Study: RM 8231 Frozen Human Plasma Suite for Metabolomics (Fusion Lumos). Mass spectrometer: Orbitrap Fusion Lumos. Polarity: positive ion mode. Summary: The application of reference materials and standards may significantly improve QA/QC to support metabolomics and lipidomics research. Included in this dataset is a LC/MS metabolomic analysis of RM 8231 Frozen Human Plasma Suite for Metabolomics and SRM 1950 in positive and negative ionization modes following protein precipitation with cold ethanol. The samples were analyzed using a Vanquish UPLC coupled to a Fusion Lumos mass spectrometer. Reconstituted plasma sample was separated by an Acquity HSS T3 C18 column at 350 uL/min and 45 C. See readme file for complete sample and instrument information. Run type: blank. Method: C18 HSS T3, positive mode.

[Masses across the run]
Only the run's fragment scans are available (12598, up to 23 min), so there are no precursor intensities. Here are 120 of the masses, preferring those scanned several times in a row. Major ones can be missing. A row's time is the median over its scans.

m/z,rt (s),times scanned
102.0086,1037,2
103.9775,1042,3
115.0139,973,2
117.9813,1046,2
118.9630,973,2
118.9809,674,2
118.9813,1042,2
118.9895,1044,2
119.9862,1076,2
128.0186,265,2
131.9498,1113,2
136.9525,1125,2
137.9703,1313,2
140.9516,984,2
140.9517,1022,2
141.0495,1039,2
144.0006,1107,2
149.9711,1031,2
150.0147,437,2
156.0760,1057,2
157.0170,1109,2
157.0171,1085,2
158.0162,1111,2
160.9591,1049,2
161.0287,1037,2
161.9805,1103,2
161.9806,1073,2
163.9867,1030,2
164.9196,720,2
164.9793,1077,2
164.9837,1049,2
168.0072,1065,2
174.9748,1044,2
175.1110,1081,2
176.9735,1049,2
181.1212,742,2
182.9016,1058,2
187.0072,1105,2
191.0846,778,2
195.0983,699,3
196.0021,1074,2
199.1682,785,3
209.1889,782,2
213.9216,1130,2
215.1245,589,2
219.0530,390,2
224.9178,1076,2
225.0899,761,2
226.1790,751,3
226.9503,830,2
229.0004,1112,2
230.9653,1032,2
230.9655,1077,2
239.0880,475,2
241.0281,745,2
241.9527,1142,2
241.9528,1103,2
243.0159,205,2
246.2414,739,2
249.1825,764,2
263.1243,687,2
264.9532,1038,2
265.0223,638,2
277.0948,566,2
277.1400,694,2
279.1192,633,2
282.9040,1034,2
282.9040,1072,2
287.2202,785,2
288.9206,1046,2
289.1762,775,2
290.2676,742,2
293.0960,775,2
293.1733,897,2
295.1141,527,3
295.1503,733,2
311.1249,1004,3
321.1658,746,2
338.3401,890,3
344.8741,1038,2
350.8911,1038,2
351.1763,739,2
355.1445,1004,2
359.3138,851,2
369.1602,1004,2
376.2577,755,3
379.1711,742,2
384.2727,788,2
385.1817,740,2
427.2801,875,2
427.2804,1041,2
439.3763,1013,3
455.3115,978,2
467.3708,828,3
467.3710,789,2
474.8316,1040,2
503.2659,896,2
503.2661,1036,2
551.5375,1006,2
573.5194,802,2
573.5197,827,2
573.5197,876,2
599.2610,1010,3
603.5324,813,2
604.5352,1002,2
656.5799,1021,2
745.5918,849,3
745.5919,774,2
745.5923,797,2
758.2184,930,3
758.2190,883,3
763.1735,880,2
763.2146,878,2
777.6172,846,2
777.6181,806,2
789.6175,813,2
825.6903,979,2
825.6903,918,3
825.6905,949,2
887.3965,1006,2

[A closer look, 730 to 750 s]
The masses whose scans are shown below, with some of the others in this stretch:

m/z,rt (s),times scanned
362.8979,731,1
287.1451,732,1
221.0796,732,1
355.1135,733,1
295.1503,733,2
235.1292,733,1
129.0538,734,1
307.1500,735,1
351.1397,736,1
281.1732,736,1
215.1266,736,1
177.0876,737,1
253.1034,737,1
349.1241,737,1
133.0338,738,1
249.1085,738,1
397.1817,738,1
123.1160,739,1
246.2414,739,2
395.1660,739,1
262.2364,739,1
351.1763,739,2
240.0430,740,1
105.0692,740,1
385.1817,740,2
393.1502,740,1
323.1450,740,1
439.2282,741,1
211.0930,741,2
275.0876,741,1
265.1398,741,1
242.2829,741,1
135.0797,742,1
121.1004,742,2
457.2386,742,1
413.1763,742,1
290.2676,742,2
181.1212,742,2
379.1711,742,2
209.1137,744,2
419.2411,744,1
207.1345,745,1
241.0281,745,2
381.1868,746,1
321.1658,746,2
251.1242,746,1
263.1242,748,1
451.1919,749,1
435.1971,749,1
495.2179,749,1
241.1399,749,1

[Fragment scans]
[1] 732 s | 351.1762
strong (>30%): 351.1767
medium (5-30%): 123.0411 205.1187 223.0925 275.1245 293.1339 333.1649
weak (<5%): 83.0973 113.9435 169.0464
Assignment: Tentative composition C17H28NaO6+. Estimated probability 0.88.
Fragment ions: 123.0411: C5H8NaO2+ | 169.0464: C6H10NaO4+ | 205.1187: C11H18NaO2+ | 223.0925: C10H16NaO4+ | 293.1339: C14H22NaO5+ (C3H6O lost) | 333.1649: C17H26NaO5+ (H2O lost) | 351.1767: precursor

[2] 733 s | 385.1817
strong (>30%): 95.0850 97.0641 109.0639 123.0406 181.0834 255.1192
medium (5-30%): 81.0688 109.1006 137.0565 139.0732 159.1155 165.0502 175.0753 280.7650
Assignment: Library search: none. No formula scored well. By mass alone: 159.1155 C12H15+, 109.1006 C8H13+, 97.0641 C6H9O+, 95.0850 C7H11+, 81.0688 C6H9+.

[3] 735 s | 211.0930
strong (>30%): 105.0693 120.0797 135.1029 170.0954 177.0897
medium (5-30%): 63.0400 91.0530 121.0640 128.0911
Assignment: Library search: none. No formula scored well. By mass alone: 120.0797 C8H10N+. Possible markers: 120.0797 (phenylalanine immonium).

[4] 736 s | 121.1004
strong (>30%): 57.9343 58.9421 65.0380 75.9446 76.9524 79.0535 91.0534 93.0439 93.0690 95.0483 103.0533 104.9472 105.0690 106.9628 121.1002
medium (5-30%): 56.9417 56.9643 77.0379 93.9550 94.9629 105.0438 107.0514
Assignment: The ion is C9H13+. May be an in-source fragment. Much of the strong signal is not assigned to this ion.

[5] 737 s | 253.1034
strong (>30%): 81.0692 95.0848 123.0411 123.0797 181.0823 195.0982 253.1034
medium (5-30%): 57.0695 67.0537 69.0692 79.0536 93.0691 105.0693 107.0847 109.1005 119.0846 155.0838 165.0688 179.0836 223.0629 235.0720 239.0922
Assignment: Tentative composition C11H18NaO5+. Estimated probability 0.65.
Fragment ions: 57.0695: C4H9+ | 67.0537: C5H7+ | 69.0692: C5H9+ | 79.0536: C6H7+ | 81.0692: C6H9+ | 93.0691: C7H9+ | 95.0848: C7H11+ | 105.0693: C8H9+ | 107.0847: C8H11+ | 109.1005: C8H13+ | 119.0846: C9H11+ | 123.0411: C5H8NaO2+ | 123.0797: C8H11O+ | 181.0823: C8H14NaO3+ (C3H4O2 lost) | 195.0982: C9H16NaO3+ (C2H2O2 lost) | 253.1034: precursor

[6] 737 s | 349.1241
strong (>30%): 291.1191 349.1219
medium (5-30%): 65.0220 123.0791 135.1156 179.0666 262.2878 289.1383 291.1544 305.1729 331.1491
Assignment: Tentative composition C16H22NaO7+. Estimated probability 0.52.
Fragment ions: 65.0220: CH5O3+ | 123.0791: C8H11O+ | 135.1156: C10H15+ | 179.0666: C8H12NaO3+ | 349.1219: precursor

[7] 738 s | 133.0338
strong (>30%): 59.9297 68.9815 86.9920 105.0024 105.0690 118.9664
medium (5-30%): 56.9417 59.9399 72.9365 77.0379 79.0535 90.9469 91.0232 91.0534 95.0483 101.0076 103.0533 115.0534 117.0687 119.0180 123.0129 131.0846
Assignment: Likely magnesium adduct ion: MgC3H9O4+. Estimated probability 0.97.

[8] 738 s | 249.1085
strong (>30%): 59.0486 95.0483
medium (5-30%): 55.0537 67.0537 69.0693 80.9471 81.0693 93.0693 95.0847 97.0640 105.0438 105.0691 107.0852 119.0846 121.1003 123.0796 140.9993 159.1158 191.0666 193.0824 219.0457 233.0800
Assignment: Tentative composition C12H18NaO4+. Estimated probability 0.81.
Fragment ions: 55.0537: C4H7+ | 59.0486: C3H7O+ | 67.0537: C5H7+ | 69.0693: C5H9+ | 81.0693: C6H9+ | 93.0693: C7H9+ | 95.0483: C6H7O+ | 95.0847: C7H11+ | 97.0640: C6H9O+ | 105.0691: C8H9+ | 107.0852: C8H11+ | 119.0846: C9H11+ | 121.1003: C9H13+ | 123.0796: C8H11O+ | 191.0666: C9H12NaO3+ (C3H6O lost) | 193.0824: C9H14NaO3+ (C3H4O lost)

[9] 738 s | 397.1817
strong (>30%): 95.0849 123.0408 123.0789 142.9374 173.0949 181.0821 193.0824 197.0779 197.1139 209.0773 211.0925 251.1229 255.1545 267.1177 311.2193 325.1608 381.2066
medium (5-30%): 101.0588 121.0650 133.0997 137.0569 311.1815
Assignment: Tentative composition C18H30NaO8+. Estimated probability 0.77.
Fragment ions: 95.0849: C7H11+ | 101.0588: C5H9O2+ | 123.0408: C5H8NaO2+ | 123.0789: C8H11O+ | 133.0997: C10H13+ | 137.0569: C6H10NaO2+ | 173.0949: C12H13O+ | 181.0821: C8H14NaO3+ | 193.0824: C9H14NaO3+ | 197.0779: C8H14NaO4+ | 197.1139: C9H18NaO3+ | 209.0773: C9H14NaO4+ | 211.0925: C9H16NaO4+ | 251.1229: C12H20NaO4+ | 255.1545: C12H24NaO4+ | 267.1177: C12H20NaO5+ | 311.1815: C15H28NaO5+ (C3H2O3 lost)
Structure candidates for C18H30O8 [M+Na]+, most likely first: tetraethyl hexane-1,1,6,6-tetracarboxylate, CCOC(=O)C(CCCCC(C(=O)OCC)C(=O)OCC)C(=O)OCC (0.10) | none of these (0.90)

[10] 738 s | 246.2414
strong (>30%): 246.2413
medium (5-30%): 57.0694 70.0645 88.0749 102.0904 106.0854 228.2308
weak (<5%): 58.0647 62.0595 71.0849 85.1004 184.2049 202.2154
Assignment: The ion is C14H32NO2+. Estimated probability 1.00.
Fragment ions: 57.0694: C4H9+ | 71.0849: C5H11+ | 85.1004: C6H13+ | 202.2154: C12H28NO+ (C2H4O lost) | 228.2308: C14H30NO+ (H2O lost) | 246.2413: precursor

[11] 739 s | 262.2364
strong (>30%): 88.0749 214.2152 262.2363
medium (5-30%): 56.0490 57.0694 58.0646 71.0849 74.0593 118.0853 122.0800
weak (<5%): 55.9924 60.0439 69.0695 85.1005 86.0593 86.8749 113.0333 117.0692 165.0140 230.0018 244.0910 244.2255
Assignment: The ion is C14H32NO3+. Estimated probability 0.98.
Fragment ions: 56.0490: C3H6N+ | 57.0694: C4H9+ | 58.0646: C3H8N+ | 71.0849: C5H11+ | 74.0593: C3H8NO+ | 85.1005: C6H13+ | 88.0749: C4H10NO+ | 118.0853: C5H12NO2+ | 122.0800: C4H12NO3+ | 214.2152: C13H28NO+ (CH4O2 lost) | 244.2255: C14H30NO2+ (H2O lost) | 262.2363: precursor

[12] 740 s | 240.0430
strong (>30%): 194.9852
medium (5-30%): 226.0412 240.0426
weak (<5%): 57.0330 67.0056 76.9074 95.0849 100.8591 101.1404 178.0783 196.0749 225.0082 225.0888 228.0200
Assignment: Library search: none. Ranked ion formulas (unconfirmed): C9H10N3O3S+ 0.28. Neutral losses: C2H7N to 194.9852.

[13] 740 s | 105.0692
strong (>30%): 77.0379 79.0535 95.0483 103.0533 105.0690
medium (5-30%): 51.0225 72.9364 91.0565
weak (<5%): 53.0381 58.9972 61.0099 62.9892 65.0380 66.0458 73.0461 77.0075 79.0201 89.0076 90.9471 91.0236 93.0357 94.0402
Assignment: The ion is C8H9+.

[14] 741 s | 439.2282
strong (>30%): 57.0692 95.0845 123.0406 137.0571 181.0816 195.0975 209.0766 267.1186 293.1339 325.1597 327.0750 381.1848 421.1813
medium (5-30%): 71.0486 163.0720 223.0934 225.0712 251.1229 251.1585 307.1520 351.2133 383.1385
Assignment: C21H36NaO8+; most likely C21H36O8 as [M+Na]+. No structure assigned. Estimated probability 0.92.
Fragment ions: 57.0692: C4H9+ | 71.0486: C4H7O+ | 95.0845: C7H11+ | 123.0406: C5H8NaO2+ | 137.0571: C6H10NaO2+ | 163.0720: C8H12NaO2+ | 181.0816: C8H14NaO3+ | 195.0975: C9H16NaO3+ | 209.0766: C9H14NaO4+ | 223.0934: C10H16NaO4+ | 225.0712: C9H14NaO5+ | 251.1229: C12H20NaO4+ | 251.1585: C13H24NaO3+ | 267.1186: C12H20NaO5+ | 293.1339: C14H22NaO5+ | 325.1597: C15H26NaO6+ | 381.1848: C18H30NaO7+ (C3H6O lost)

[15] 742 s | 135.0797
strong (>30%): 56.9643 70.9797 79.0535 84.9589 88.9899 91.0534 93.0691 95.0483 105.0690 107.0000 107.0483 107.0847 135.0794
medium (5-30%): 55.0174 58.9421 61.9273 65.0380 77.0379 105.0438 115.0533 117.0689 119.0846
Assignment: The ion is C9H11O+. This ion alone may not settle the call. Estimated probability 0.94.
Fragment ions: 55.0174: C3H3O+ (C6H8 lost) | 65.0380: C5H5+ (C4H6O lost) | 77.0379: C6H5+ (C3H6O lost) | 79.0535: C6H7+ (C3H4O lost) | 91.0534: C7H7+ (C2H4O lost) | 93.0691: C7H9+ (C2H2O lost) | 95.0483: C6H7O+ (C3H4 lost) | 105.0690: C8H9+ (CH2O lost) | 107.0483: C7H7O+ (C2H4 lost) | 107.0847: C8H11+ (CO lost) | 117.0689: C9H9+ (H2O lost) | 135.0794: precursor

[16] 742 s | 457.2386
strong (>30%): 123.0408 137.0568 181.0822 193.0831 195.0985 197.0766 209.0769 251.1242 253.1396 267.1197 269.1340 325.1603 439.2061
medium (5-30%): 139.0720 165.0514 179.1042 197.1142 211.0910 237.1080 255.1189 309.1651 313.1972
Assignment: Tentative composition C21H38NaO9+. This ion alone may not settle the call. Estimated probability 0.87.
Fragment ions: 123.0408: C5H8NaO2+ | 137.0568: C6H10NaO2+ | 139.0720: C6H12NaO2+ | 165.0514: C7H10NaO3+ | 181.0822: C8H14NaO3+ | 195.0985: C9H16NaO3+ | 197.0766: C8H14NaO4+ | 197.1142: C9H18NaO3+ | 209.0769: C9H14NaO4+ | 237.1080: C11H18NaO4+ | 251.1242: C12H20NaO4+ | 253.1396: C12H22NaO4+ | 255.1189: C11H20NaO5+ | 269.1340: C12H22NaO5+ | 309.1651: C15H26NaO5+ | 325.1603: C15H26NaO6+

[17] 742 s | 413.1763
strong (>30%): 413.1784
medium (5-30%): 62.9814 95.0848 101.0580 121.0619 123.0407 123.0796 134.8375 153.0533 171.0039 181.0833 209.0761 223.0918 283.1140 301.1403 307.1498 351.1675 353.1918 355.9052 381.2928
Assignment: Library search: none. Ranked ion formulas (unconfirmed): C18H30NaO9+ 0.43. By mass alone: 123.0796 C8H11O+, 95.0848 C7H11+.

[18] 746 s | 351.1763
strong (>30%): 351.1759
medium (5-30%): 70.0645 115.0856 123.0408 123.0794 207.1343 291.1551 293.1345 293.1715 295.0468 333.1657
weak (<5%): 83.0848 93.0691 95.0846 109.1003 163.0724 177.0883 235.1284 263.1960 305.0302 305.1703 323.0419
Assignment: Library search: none. Ranked ion formulas (unconfirmed): C15H23N6O4+ 0.33. Neutral losses: H2O to 333.1657, CH2O2 to 305.1703, C2H4O2 to 291.1551. By mass alone: 115.0856 C5H11N2O+, 109.1003 C8H13+, 95.0846 C7H11+, 93.0691 C7H9+, 83.0848 C6H11+, 70.0645 C4H8N+. Possible markers: 70.0645 (proline immonium).

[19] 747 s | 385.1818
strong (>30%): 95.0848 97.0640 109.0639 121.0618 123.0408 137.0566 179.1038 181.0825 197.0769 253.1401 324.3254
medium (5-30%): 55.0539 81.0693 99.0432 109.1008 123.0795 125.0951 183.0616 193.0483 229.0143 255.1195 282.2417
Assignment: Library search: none. Ranked ion formulas (unconfirmed): C17H30NaO8+ 0.17. Neutral losses: C5H8O4 to 253.1401. By mass alone: 125.0951 C8H13O+, 123.0795 C8H11O+, 109.1008 C8H13+, 95.0848 C7H11+, 81.0693 C6H9+, 55.0539 C4H7+.

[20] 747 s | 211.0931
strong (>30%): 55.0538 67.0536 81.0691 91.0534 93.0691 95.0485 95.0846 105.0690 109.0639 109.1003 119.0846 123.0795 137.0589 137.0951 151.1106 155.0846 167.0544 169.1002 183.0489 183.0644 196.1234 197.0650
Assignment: Tentative composition C9H16NaO4+. The call may need more than this one scan. Estimated probability 0.76.
Fragment ions: 55.0538: C4H7+ | 67.0536: C5H7+ | 81.0691: C6H9+ | 91.0534: C7H7+ | 93.0691: C7H9+ | 95.0485: C6H7O+ | 95.0846: C7H11+ | 105.0690: C8H9+ | 109.0639: C7H9O+ | 109.1003: C8H13+ | 119.0846: C9H11+ | 123.0795: C8H11O+ | 137.0589: C8H9O2+ | 137.0951: C9H13O+

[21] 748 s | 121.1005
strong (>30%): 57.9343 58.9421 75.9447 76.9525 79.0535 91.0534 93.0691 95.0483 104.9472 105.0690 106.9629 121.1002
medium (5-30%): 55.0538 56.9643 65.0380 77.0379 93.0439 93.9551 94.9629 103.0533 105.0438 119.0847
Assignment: The ion is C9H13+. This ion alone may not settle the call. Much of the strong signal is not assigned to this ion.

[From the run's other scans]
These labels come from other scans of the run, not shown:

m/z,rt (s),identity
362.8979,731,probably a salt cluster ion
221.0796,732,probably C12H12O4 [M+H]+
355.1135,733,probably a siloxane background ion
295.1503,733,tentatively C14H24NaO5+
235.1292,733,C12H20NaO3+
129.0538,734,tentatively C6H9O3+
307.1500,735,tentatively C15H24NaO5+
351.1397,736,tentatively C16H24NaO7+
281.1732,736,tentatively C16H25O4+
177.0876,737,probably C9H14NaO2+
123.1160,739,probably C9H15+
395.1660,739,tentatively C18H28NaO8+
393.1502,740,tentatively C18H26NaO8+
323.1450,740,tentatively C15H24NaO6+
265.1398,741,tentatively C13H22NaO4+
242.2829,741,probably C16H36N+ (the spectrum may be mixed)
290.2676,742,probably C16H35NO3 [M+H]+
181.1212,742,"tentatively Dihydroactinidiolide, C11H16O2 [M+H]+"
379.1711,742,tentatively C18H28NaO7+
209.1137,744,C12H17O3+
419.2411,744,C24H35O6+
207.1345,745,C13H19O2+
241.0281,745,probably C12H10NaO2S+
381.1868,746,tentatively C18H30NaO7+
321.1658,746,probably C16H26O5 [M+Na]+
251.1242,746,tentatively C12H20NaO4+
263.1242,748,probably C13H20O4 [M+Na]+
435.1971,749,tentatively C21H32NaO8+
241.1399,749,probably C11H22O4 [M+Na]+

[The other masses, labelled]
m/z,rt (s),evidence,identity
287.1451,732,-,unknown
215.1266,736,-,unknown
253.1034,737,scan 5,tentatively C11H18NaO5+
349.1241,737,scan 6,tentatively C16H22NaO7+
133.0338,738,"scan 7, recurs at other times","probably a magnesium adduct ion (perhaps background, or a peak's tail)"
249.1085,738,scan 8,tentatively C12H18NaO4+
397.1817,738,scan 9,tentatively C18H30NaO8+
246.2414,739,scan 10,C14H32NO2+
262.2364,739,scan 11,C14H32NO3+
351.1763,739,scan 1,tentatively C17H28NaO6+
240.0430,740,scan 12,unknown
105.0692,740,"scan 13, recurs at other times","probably C8H9+ (perhaps background, or a peak's tail)"
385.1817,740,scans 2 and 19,unknown
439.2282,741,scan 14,probably C21H36O8 [M+Na]+
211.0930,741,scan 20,tentatively C9H16NaO4+
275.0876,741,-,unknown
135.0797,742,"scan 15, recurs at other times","probably C9H11O+ (perhaps background, or a peak's tail)"
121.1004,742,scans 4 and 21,probably C9H13+ (the spectrum may be mixed)
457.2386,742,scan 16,tentatively C21H38NaO9+
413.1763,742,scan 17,unknown
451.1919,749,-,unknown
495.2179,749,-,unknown